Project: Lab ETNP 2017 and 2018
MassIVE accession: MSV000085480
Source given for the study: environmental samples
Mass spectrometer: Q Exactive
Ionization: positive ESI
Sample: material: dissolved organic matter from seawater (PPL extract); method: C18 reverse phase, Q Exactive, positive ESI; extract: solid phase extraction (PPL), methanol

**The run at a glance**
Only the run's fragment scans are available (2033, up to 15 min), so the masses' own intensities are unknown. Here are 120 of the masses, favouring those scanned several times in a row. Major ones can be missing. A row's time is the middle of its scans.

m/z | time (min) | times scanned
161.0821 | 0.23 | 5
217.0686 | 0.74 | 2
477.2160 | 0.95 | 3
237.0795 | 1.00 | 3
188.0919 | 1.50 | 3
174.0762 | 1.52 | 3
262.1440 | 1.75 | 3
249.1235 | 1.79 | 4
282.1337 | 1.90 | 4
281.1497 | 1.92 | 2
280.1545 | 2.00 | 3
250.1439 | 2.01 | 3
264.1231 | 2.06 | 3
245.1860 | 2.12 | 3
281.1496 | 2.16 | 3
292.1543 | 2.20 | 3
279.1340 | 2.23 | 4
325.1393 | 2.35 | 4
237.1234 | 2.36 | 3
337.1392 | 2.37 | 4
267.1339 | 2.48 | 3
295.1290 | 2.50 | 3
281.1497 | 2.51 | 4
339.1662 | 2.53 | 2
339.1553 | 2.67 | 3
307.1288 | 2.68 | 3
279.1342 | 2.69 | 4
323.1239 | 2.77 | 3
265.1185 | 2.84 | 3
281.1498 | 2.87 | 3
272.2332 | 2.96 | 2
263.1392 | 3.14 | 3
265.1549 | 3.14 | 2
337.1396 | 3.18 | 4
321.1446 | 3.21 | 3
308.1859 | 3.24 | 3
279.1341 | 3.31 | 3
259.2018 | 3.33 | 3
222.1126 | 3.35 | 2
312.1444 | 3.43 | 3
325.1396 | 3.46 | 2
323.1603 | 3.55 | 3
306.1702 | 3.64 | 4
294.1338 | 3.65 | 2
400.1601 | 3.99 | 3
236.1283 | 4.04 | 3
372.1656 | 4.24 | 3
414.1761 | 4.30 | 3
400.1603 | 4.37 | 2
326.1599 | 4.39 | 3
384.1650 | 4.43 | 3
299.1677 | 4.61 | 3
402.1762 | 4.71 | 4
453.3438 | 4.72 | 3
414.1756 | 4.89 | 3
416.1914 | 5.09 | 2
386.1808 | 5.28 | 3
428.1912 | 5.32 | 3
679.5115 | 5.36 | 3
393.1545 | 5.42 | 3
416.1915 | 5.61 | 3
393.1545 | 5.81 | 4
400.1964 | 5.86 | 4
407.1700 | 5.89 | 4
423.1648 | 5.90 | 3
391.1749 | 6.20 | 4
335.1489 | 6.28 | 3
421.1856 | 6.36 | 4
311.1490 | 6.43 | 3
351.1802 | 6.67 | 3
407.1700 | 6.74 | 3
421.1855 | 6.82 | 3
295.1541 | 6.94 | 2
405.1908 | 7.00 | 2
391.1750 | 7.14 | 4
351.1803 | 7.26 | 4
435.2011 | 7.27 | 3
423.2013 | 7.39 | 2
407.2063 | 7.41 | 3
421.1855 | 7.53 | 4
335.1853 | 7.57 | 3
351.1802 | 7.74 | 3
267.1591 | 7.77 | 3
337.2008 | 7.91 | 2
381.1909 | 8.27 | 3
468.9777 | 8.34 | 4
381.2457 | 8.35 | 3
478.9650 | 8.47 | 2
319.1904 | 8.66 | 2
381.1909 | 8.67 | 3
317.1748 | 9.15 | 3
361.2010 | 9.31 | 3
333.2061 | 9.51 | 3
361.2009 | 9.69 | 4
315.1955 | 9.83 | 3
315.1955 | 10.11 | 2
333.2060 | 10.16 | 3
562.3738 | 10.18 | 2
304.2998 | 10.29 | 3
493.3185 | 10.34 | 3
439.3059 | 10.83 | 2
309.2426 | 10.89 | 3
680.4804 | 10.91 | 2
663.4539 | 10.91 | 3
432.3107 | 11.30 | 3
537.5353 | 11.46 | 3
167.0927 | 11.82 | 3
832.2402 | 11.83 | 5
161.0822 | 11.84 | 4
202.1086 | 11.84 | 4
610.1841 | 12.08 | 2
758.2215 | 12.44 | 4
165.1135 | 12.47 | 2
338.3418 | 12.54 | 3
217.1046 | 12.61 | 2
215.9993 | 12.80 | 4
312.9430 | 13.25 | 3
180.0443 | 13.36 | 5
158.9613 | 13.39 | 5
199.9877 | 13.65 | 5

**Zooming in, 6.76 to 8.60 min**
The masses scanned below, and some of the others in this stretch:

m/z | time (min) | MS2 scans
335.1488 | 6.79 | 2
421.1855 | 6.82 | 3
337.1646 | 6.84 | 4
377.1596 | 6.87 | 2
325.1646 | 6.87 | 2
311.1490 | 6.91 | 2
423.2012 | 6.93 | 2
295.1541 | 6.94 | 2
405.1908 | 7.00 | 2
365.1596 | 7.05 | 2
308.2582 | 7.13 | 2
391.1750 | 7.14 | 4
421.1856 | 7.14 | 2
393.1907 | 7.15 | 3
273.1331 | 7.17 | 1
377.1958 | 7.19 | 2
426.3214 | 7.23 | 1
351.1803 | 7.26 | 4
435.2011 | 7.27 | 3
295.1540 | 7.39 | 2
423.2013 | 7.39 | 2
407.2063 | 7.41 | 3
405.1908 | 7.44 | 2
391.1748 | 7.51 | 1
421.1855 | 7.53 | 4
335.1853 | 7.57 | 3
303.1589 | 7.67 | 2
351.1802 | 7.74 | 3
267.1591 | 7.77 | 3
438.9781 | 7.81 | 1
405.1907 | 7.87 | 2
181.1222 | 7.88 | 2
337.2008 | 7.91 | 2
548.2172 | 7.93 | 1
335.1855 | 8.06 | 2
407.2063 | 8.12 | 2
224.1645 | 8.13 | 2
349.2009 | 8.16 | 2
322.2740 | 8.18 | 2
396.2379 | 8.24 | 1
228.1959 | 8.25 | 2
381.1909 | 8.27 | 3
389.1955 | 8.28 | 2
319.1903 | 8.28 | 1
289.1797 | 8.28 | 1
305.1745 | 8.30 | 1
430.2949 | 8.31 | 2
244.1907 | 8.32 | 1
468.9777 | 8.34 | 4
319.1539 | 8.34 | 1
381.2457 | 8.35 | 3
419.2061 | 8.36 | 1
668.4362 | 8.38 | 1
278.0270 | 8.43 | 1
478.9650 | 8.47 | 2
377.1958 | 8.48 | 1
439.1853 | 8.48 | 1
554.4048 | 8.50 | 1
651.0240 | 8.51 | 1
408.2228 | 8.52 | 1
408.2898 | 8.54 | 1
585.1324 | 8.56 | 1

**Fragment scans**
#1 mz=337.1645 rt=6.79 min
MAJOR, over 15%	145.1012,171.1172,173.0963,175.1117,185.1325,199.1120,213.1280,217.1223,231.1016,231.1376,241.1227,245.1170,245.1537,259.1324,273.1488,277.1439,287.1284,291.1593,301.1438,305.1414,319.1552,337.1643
C18H25O6+; most likely C18H24O6 as [M+H]+. No structure assigned. (p = 0.89).
Fragment ions: 337.1643 C18H25O6+ (precursor); 319.1552 C18H23O5+ (H2O lost); 301.1438 C18H21O4+ (2 H2O lost); 291.1593 C17H23O4+ (CH2O2 lost); 287.1284 C17H19O4+; 277.1439 C16H21O4+ (C2H4O2 lost); 273.1488 C17H21O3+ (CH2O2 + H2O lost); 259.1324 C16H19O3+ (C2H6O3 lost); 245.1537 C16H21O2+ (C2H4O4 lost); 245.1170 C15H17O3+ (C3H8O3 lost); 241.1227 C16H17O2+; 231.1376 C15H19O2+; 231.1016 C14H15O3+; 217.1223 C14H17O2+; 213.1280 C15H17O+; 199.1120 C14H15O+; 185.1325 C14H17+; 175.1117 C12H15O+; 173.0963 C12H13O+; 171.1172 C13H15+; 145.1012 C11H13+

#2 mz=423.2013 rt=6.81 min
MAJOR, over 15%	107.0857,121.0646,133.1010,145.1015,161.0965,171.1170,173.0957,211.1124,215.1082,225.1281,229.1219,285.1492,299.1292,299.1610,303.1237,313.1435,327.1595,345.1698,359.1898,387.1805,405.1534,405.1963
Best ion formula, uncertain: C22H31O8+. (p = 0.79).
Fragment ions: 387.1805 C22H27O6+ (2 H2O lost); 345.1698 C20H25O5+ (C2H6O3 lost); 327.1595 C20H23O4+; 313.1435 C19H21O4+; 303.1237 C17H19O5+; 285.1492 C18H21O3+; 229.1219 C15H17O2+; 225.1281 C16H17O+; 211.1124 C15H15O+; 173.0957 C12H13O+; 171.1170 C13H15+; 161.0965 C11H13O+; 145.1015 C11H13+; 133.1010 C10H13+; 121.0646 C8H9O+; 107.0857 C8H11+

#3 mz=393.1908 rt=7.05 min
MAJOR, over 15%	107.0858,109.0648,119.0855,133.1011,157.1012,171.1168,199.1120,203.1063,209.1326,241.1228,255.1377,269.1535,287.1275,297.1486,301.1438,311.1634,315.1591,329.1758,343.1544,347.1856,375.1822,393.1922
C21H29O7+; most likely C21H28O7 as [M+H]+. No structure assigned. (p = 0.86).
Fragment ions: 393.1922 C21H29O7+ (precursor); 347.1856 C20H27O5+ (CH2O2 lost); 343.1544 C20H23O5+; 329.1758 C20H25O4+ (CH2O2 + H2O lost); 315.1591 C19H23O4+ (C2H6O3 lost); 311.1634 C20H23O3+; 301.1438 C18H21O4+ (C3H8O3 lost); 297.1486 C19H21O3+; 287.1275 C17H19O4+; 269.1535 C18H21O2+; 255.1377 C17H19O2+; 241.1228 C16H17O2+; 209.1326 C16H17+; 203.1063 C13H15O2+; 199.1120 C14H15O+; 171.1168 C13H15+; 157.1012 C12H13+; 133.1011 C10H13+; 119.0855 C9H11+; 109.0648 C7H9O+; 107.0858 C8H11+

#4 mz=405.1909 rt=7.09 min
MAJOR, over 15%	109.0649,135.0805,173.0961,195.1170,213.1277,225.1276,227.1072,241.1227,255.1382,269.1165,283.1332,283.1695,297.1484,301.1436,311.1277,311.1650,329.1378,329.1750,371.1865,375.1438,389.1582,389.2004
C22H29O7+; most likely C22H28O7 as [M+H]+. No structure assigned. (p = 0.83).
Fragment ions: 375.1438 C20H23O7+ (C2H6 lost); 329.1750 C20H25O4+ (C2H4O3 lost); 329.1378 C19H21O5+ (C3H8O2 lost); 311.1650 C20H23O3+ (C2H6O4 lost); 311.1277 C19H19O4+; 301.1436 C18H21O4+; 297.1484 C19H21O3+; 283.1695 C19H23O2+; 283.1332 C18H19O3+; 269.1165 C17H17O3+; 255.1382 C17H19O2+; 241.1227 C16H17O2+; 227.1072 C15H15O2+; 225.1276 C16H17O+; 213.1277 C15H17O+; 195.1170 C15H15+; 173.0961 C12H13O+; 135.0805 C9H11O+; 109.0649 C7H9O+

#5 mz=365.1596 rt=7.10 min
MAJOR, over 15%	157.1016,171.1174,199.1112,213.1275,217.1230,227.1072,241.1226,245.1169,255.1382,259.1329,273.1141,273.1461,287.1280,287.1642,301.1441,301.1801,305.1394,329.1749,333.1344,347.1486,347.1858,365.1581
C19H25O7+; most likely C19H24O7 as [M+H]+. No structure assigned. (p = 0.73).
Fragment ions: 365.1581 C19H25O7+ (precursor); 347.1486 C19H23O6+ (H2O lost); 333.1344 C18H21O6+ (CH4O lost); 305.1394 C17H21O5+ (C2H4O2 lost); 301.1441 C18H21O4+ (CH2O2 + H2O lost); 287.1642 C18H23O3+ (CH2O4 lost); 287.1280 C17H19O4+ (C2H6O3 lost); 259.1329 C16H19O3+; 255.1382 C17H19O2+; 245.1169 C15H17O3+; 241.1226 C16H17O2+; 227.1072 C15H15O2+; 217.1230 C14H17O2+; 213.1275 C15H17O+; 199.1112 C14H15O+; 171.1174 C13H15+; 157.1016 C12H13+

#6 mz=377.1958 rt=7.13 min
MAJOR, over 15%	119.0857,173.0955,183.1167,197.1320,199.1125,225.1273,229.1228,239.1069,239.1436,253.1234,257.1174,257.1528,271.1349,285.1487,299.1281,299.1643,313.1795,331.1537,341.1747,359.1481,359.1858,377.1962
C21H29O6+; most likely C21H28O6 as [M+H]+. No structure assigned. (p = 0.83).
Fragment ions: 377.1962 C21H29O6+ (precursor); 359.1858 C21H27O5+ (H2O lost); 341.1747 C21H25O4+ (2 H2O lost); 331.1537 C19H23O5+ (C2H6O lost); 313.1795 C20H25O3+ (CH2O2 + H2O lost); 299.1643 C19H23O3+ (C2H6O3 lost); 299.1281 C18H19O4+; 285.1487 C18H21O3+ (C3H8O3 lost); 257.1528 C17H21O2+; 257.1174 C16H17O3+; 239.1436 C17H19O+; 229.1228 C15H17O2+; 225.1273 C16H17O+; 199.1125 C14H15O+; 197.1320 C15H17+; 183.1167 C14H15+; 173.0955 C12H13O+; 119.0857 C9H11+

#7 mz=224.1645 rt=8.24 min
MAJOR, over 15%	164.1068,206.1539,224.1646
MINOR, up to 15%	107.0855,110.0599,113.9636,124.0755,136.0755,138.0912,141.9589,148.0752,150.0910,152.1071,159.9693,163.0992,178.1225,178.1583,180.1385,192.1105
C13H22NO2+; most likely C13H21NO2 as [M+H]+. No structure assigned. (p = 0.86).
Fragment ions: 224.1646 C13H22NO2+ (precursor); 206.1539 C13H20NO+ (H2O lost); 178.1225 C11H16NO+ (C2H6O lost); 164.1068 C10H14NO+ (C3H8O lost); 152.1071 C9H14NO+ (C4H8O lost); 138.0912 C8H12NO+ (C5H10O lost); 110.0599 C6H8NO+

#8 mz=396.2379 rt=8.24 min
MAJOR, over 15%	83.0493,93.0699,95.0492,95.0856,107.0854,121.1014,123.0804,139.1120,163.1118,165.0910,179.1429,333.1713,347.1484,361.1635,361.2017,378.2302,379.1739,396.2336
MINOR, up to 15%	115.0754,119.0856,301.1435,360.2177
Composition C21H34NO6+; not identified further. (p = 1.00).
Fragment ions: 361.2017 C21H29O5+ (H2O + NH3 lost); 360.2177 C21H30NO4+ (2 H2O lost); 301.1435 C18H21O4+; 179.1429 C12H19O+; 165.0910 C10H13O2+; 163.1118 C11H15O+; 139.1120 C9H15O+; 123.0804 C8H11O+; 121.1014 C9H13+; 119.0856 C9H11+; 115.0754 C6H11O2+; 107.0854 C8H11+; 95.0856 C7H11+; 95.0492 C6H7O+; 93.0699 C7H9+; 83.0493 C5H7O+

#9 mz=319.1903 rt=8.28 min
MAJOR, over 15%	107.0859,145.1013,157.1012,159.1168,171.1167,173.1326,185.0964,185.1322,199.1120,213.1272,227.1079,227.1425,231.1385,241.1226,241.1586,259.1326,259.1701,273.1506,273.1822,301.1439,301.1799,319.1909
Composition C19H27O4+; not identified further. (p = 0.99).
Fragment ions: 319.1909 C19H27O4+ (precursor); 301.1799 C19H25O3+ (H2O lost); 259.1701 C17H23O2+ (C2H4O2 lost); 259.1326 C16H19O3+ (C3H8O lost); 241.1586 C17H21O+ (C2H6O3 lost); 241.1226 C16H17O2+; 231.1385 C15H19O2+ (C4H8O2 lost); 227.1425 C16H19O+ (C3H8O3 lost); 213.1272 C15H17O+; 199.1120 C14H15O+; 185.1322 C14H17+; 185.0964 C13H13O+; 173.1326 C13H17+; 171.1167 C13H15+; 159.1168 C12H15+; 157.1012 C12H13+; 145.1013 C11H13+; 107.0859 C8H11+

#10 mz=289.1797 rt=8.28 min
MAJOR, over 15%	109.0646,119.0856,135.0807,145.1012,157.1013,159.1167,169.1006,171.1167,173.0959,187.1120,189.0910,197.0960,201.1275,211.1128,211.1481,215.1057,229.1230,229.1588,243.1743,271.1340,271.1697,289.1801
Composition C18H25O3+; not identified further. (p = 0.99).
Fragment ions: 289.1801 C18H25O3+ (precursor); 271.1697 C18H23O2+ (H2O lost); 243.1743 C17H23O+ (CH2O2 lost); 229.1588 C16H21O+ (C2H4O2 lost); 229.1230 C15H17O2+ (C3H8O lost); 211.1481 C16H19+ (C2H6O3 lost); 211.1128 C15H15O+; 201.1275 C14H17O+ (C4H8O2 lost); 189.0910 C12H13O2+; 187.1120 C13H15O+; 173.0959 C12H13O+; 171.1167 C13H15+; 169.1006 C13H13+; 159.1167 C12H15+; 157.1013 C12H13+; 145.1012 C11H13+; 135.0807 C9H11O+; 119.0856 C9H11+; 109.0646 C7H9O+

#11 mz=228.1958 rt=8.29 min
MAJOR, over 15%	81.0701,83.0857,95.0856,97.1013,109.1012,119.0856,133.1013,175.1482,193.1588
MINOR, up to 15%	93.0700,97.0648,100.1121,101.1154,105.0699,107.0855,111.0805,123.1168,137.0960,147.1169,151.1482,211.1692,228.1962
Composition C13H26NO2+; not identified further. (p = 1.00). Likely class: Fatty Acyls.
Fragment ions: 228.1962 C13H26NO2+ (precursor); 211.1692 C13H23O2+ (NH3 lost); 193.1588 C13H21O+ (H2O + NH3 lost); 175.1482 C13H19+ (2 H2O + NH3 lost); 151.1482 C11H19+ (C2H7NO2 lost); 147.1169 C11H15+; 133.1013 C10H13+; 123.1168 C9H15+; 119.0856 C9H11+; 111.0805 C7H11O+; 109.1012 C8H13+; 107.0855 C8H11+; 105.0699 C8H9+; 100.1121 C6H14N+; 97.1013 C7H13+; 97.0648 C6H9O+; 95.0856 C7H11+; 93.0700 C7H9+; 83.0857 C6H11+; 81.0701 C6H9+

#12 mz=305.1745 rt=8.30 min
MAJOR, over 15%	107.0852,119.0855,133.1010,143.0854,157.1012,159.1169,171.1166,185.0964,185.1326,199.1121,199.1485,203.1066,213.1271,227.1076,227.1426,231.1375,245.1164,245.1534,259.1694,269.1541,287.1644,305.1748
Composition C18H25O4+; not identified further. (p = 1.00).
Fragment ions: 305.1748 C18H25O4+ (precursor); 287.1644 C18H23O3+ (H2O lost); 269.1541 C18H21O2+ (2 H2O lost); 259.1694 C17H23O2+ (CH2O2 lost); 245.1534 C16H21O2+ (C2H4O2 lost); 245.1164 C15H17O3+ (C3H8O lost); 231.1375 C15H19O2+ (C3H6O2 lost); 227.1426 C16H19O+ (C2H6O3 lost); 227.1076 C15H15O2+; 213.1271 C15H17O+ (C3H8O3 lost); 203.1066 C13H15O2+; 199.1485 C15H19+; 199.1121 C14H15O+; 185.1326 C14H17+; 185.0964 C13H13O+; 171.1166 C13H15+; 159.1169 C12H15+; 157.1012 C12H13+; 143.0854 C11H11+; 133.1010 C10H13+; 119.0855 C9H11+; 107.0852 C8H11+

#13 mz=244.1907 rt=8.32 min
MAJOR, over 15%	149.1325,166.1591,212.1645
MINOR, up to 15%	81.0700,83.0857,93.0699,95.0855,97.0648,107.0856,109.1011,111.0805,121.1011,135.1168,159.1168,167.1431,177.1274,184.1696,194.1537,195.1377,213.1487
C13H26NO3+; most likely C13H25NO3 as [M+H]+. No structure assigned. (p = 1.00). Likely class: Fatty Acyls.
Fragment ions: 212.1645 C12H22NO2+ (CH4O lost); 194.1537 C12H20NO+; 184.1696 C11H22NO+ (C2H4O2 lost); 177.1274 C12H17O+; 167.1431 C11H19O+ (C2H7NO2 lost); 166.1591 C11H20N+ (C2H6O3 lost); 159.1168 C12H15+; 149.1325 C11H17+; 121.1011 C9H13+; 107.0856 C8H11+; 93.0699 C7H9+; 83.0857 C6H11+; 81.0700 C6H9+

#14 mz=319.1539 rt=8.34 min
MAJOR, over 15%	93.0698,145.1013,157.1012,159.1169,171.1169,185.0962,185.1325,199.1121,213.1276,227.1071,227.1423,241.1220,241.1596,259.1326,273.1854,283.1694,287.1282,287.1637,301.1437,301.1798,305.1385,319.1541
Composition C18H23O5+; not identified further. (p = 1.00).
Fragment ions: 319.1541 C18H23O5+ (precursor); 305.1385 C17H21O5+ (CH2 lost); 301.1437 C18H21O4+ (H2O lost); 287.1282 C17H19O4+ (CH4O lost); 259.1326 C16H19O3+ (C2H4O2 lost); 241.1596 C17H21O+ (CH2O4 lost); 241.1220 C16H17O2+ (C2H6O3 lost); 227.1423 C16H19O+ (C2H4O4 lost); 227.1071 C15H15O2+ (C3H8O3 lost); 213.1276 C15H17O+; 199.1121 C14H15O+; 185.1325 C14H17+; 185.0962 C13H13O+; 171.1169 C13H15+; 159.1169 C12H15+; 157.1012 C12H13+; 145.1013 C11H13+; 93.0698 C7H9+

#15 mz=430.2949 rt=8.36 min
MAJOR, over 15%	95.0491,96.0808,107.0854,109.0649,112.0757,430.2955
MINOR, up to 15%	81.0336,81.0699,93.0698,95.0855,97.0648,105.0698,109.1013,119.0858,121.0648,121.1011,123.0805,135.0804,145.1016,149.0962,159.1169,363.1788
Composition C26H40NO4+; not identified further. (p = 1.00).
Fragment ions: 430.2955 C26H40NO4+ (precursor); 159.1169 C12H15+; 149.0962 C10H13O+; 145.1016 C11H13+; 135.0804 C9H11O+; 123.0805 C8H11O+; 121.1011 C9H13+; 121.0648 C8H9O+; 119.0858 C9H11+; 112.0757 C6H10NO+; 109.1013 C8H13+; 109.0649 C7H9O+; 107.0854 C8H11+; 105.0698 C8H9+; 97.0648 C6H9O+; 96.0808 C6H10N+; 95.0855 C7H11+; 95.0491 C6H7O+; 93.0698 C7H9+; 81.0699 C6H9+; 81.0336 C5H5O+

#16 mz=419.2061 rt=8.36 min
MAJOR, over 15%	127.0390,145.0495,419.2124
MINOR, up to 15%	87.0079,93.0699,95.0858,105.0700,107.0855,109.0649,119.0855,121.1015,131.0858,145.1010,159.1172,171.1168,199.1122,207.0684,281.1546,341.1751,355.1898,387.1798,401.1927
Composition C23H31O7+; not identified further. (p = 0.99).
Fragment ions: 387.1798 C22H27O6+ (CH4O lost); 355.1898 C22H27O4+ (CH2O2 + H2O lost); 341.1751 C21H25O4+ (C2H6O3 lost); 281.1546 C19H21O2+; 199.1122 C14H15O+; 171.1168 C13H15+; 159.1172 C12H15+; 145.1010 C11H13+; 145.0495 C6H9O4+; 131.0858 C10H11+; 127.0390 C6H7O3+; 121.1015 C9H13+; 119.0855 C9H11+; 109.0649 C7H9O+; 107.0855 C8H11+; 105.0700 C8H9+; 95.0858 C7H11+; 93.0699 C7H9+; 87.0079 C3H3O3+

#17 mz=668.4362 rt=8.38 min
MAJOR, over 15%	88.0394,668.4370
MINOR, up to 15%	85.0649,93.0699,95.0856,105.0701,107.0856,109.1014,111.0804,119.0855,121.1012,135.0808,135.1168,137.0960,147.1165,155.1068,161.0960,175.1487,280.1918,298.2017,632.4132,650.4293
Composition C36H62NO10+; not identified further. (p = 0.99).
Fragment ions: 668.4370 C36H62NO10+ (precursor); 298.2017 C16H28NO4+; 280.1918 C16H26NO3+; 175.1487 C13H19+; 161.0960 C11H13O+; 155.1068 C9H15O2+; 147.1165 C11H15+; 137.0960 C9H13O+; 135.1168 C10H15+; 135.0808 C9H11O+; 121.1012 C9H13+; 119.0855 C9H11+; 111.0804 C7H11O+; 109.1014 C8H13+; 107.0856 C8H11+; 105.0701 C8H9+; 95.0856 C7H11+; 93.0699 C7H9+; 88.0394 C3H6NO2+; 85.0649 C5H9O+

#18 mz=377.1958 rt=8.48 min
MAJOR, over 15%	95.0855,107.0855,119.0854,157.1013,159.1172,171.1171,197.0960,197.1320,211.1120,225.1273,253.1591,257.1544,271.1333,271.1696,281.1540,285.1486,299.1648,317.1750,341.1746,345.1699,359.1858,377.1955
C21H29O6+; most likely C21H28O6 as [M+H]+. No structure assigned. (p = 0.86). Likely class: Prenol lipids.
Fragment ions: 377.1955 C21H29O6+ (precursor); 359.1858 C21H27O5+ (H2O lost); 345.1699 C20H25O5+ (CH4O lost); 341.1746 C21H25O4+ (2 H2O lost); 317.1750 C19H25O4+ (C2H4O2 lost); 299.1648 C19H23O3+ (C2H6O3 lost); 285.1486 C18H21O3+ (C3H8O3 lost); 281.1540 C19H21O2+; 271.1696 C18H23O2+; 271.1333 C17H19O3+; 257.1544 C17H21O2+; 253.1591 C18H21O+; 225.1273 C16H17O+; 211.1120 C15H15O+; 197.1320 C15H17+; 197.0960 C14H13O+; 171.1171 C13H15+; 159.1172 C12H15+; 157.1013 C12H13+; 119.0854 C9H11+; 107.0855 C8H11+; 95.0855 C7H11+

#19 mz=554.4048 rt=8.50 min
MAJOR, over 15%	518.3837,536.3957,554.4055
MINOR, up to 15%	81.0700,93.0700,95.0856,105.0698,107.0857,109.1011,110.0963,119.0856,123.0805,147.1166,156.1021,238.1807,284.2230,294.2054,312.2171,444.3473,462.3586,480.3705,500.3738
C31H56NO7+; most likely C31H55NO7 as [M+H]+. No structure assigned. (p = 0.87).
Fragment ions: 554.4055 C31H56NO7+ (precursor); 536.3957 C31H54NO6+ (H2O lost); 518.3837 C31H52NO5+ (2 H2O lost); 500.3738 C31H50NO4+ (3 H2O lost); 462.3586 C28H48NO4+ (C3H8O3 lost); 444.3473 C28H46NO3+; 312.2171 C17H30NO4+; 284.2230 C16H30NO3+; 238.1807 C14H24NO2+; 156.1021 C8H14NO2+; 147.1166 C11H15+; 123.0805 C8H11O+; 119.0856 C9H11+; 110.0963 C7H12N+; 109.1011 C8H13+; 107.0857 C8H11+; 105.0698 C8H9+; 95.0856 C7H11+; 93.0700 C7H9+; 81.0700 C6H9+

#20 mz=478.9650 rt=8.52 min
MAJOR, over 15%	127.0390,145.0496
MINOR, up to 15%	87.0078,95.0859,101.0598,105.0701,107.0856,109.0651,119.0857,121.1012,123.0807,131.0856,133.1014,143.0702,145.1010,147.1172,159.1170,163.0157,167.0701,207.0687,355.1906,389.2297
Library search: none. No confident formula. By mass alone: 145.0496 C6H9O4+, 127.0390 C6H7O3+, 87.0078 C3H3O3+.

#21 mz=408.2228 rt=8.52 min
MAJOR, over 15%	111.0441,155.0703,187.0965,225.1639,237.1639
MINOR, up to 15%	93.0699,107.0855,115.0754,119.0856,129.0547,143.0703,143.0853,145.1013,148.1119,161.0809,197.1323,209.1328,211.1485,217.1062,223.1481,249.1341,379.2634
C18H34NO9+; most likely C18H30O9 as [M+NH4]+. No structure assigned. (p = 0.99). Likely class: Carboxylic acids and derivatives.
Fragment ions: 249.1341 C11H21O6+; 225.1639 C17H21+; 223.1481 C17H19+; 211.1485 C16H19+; 209.1328 C16H17+; 197.1323 C15H17+; 187.0965 C9H15O4+; 161.0809 C7H13O4+; 155.0703 C8H11O3+; 145.1013 C11H13+; 143.0853 C11H11+; 143.0703 C7H11O3+; 129.0547 C6H9O3+; 119.0856 C9H11+; 115.0754 C6H11O2+; 111.0441 C6H7O2+; 107.0855 C8H11+; 93.0699 C7H9+

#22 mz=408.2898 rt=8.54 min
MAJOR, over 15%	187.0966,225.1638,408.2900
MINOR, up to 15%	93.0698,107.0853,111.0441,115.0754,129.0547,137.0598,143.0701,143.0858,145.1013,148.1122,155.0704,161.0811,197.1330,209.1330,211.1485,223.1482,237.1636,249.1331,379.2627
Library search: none. No confident formula. By mass alone: 161.0811 C7H13O4+, 155.0704 C8H11O3+, 148.1122 C10H14N+, 145.1013 C11H13+, 143.0858 C11H11+, 143.0701 C7H11O3+, 137.0598 C8H9O2+, 129.0547 C6H9O3+, 115.0754 C6H11O2+, 111.0441 C6H7O2+, 107.0853 C8H11+, 93.0698 C7H9+.

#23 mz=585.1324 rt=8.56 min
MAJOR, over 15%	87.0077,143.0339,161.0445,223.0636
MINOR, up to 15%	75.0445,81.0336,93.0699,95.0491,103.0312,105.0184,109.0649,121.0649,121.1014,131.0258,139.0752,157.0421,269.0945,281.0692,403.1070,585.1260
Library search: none. No confident formula. By mass alone: 161.0445 C6H9O5+, 143.0339 C6H7O4+, 121.1014 C9H13+, 105.0184 C3H5O4+, 95.0491 C6H7O+, 93.0699 C7H9+, 87.0077 C3H3O3+, 75.0445 C3H7O2+.

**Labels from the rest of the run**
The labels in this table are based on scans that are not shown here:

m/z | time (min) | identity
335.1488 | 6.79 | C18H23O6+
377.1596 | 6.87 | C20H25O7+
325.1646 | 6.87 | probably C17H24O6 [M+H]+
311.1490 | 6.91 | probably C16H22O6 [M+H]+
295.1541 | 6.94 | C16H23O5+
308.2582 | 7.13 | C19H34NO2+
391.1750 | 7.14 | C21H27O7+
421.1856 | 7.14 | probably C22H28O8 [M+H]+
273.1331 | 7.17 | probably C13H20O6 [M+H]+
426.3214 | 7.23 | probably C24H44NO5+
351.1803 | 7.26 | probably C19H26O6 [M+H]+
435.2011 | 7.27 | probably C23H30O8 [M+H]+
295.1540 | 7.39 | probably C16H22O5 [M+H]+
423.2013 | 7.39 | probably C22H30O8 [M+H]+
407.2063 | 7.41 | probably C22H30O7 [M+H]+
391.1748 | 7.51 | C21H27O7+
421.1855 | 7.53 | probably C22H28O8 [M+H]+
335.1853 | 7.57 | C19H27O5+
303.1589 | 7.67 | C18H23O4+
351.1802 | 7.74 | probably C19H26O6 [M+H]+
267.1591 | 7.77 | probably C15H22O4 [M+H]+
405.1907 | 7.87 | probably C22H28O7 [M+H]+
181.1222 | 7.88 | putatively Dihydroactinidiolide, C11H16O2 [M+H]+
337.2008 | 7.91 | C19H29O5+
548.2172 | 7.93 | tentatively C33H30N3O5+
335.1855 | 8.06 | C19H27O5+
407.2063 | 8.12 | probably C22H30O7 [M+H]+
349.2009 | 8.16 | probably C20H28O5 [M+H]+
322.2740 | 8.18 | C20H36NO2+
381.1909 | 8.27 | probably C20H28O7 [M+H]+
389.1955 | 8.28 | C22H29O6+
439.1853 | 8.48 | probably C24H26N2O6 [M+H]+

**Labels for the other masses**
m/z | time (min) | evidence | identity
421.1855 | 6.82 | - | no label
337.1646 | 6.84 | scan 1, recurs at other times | probably C18H24O6 [M+H]+ (perhaps background, or a peak's tail)
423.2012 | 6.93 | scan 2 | tentatively C22H31O8+
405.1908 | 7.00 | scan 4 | probably C22H28O7 [M+H]+
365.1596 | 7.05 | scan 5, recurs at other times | probably C19H24O7 [M+H]+ (perhaps background, or a peak's tail)
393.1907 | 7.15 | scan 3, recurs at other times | probably C21H28O7 [M+H]+ (perhaps background, or a peak's tail)
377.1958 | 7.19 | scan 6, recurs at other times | probably C21H28O6 [M+H]+ (perhaps background, or a peak's tail)
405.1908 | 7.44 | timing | probably [M+H-H2O]+ of the molecule that gives 423.2013 (C22H30O8)
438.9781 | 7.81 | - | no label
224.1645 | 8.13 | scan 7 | probably C13H21NO2 [M+H]+
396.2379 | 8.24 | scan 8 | C21H34NO6+
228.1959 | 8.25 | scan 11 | C13H26NO2+
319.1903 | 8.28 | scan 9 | C19H27O4+
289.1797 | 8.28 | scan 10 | C18H25O3+
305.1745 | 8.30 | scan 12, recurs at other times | C18H25O4+ (perhaps background, or a peak's tail)
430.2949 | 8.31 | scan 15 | C26H40NO4+
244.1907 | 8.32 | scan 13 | probably C13H25NO3 [M+H]+
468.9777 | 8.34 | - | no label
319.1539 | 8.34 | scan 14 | C18H23O5+
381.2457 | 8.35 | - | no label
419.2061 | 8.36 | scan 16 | C23H31O7+
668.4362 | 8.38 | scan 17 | C36H62NO10+
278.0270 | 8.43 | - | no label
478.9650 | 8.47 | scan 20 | no label
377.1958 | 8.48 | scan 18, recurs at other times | probably C21H28O6 [M+H]+ (perhaps background, or a peak's tail)
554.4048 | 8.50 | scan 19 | probably C31H55NO7 [M+H]+
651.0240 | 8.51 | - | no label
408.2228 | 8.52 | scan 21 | probably C18H30O9 [M+NH4]+
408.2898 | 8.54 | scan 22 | no label
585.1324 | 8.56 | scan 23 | no label

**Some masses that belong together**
- At 7.39 min, 2 masses probably come from one molecule, C22H30O8: 423.2013 [M+H]+ and 405.1908 [M+H-H2O]+.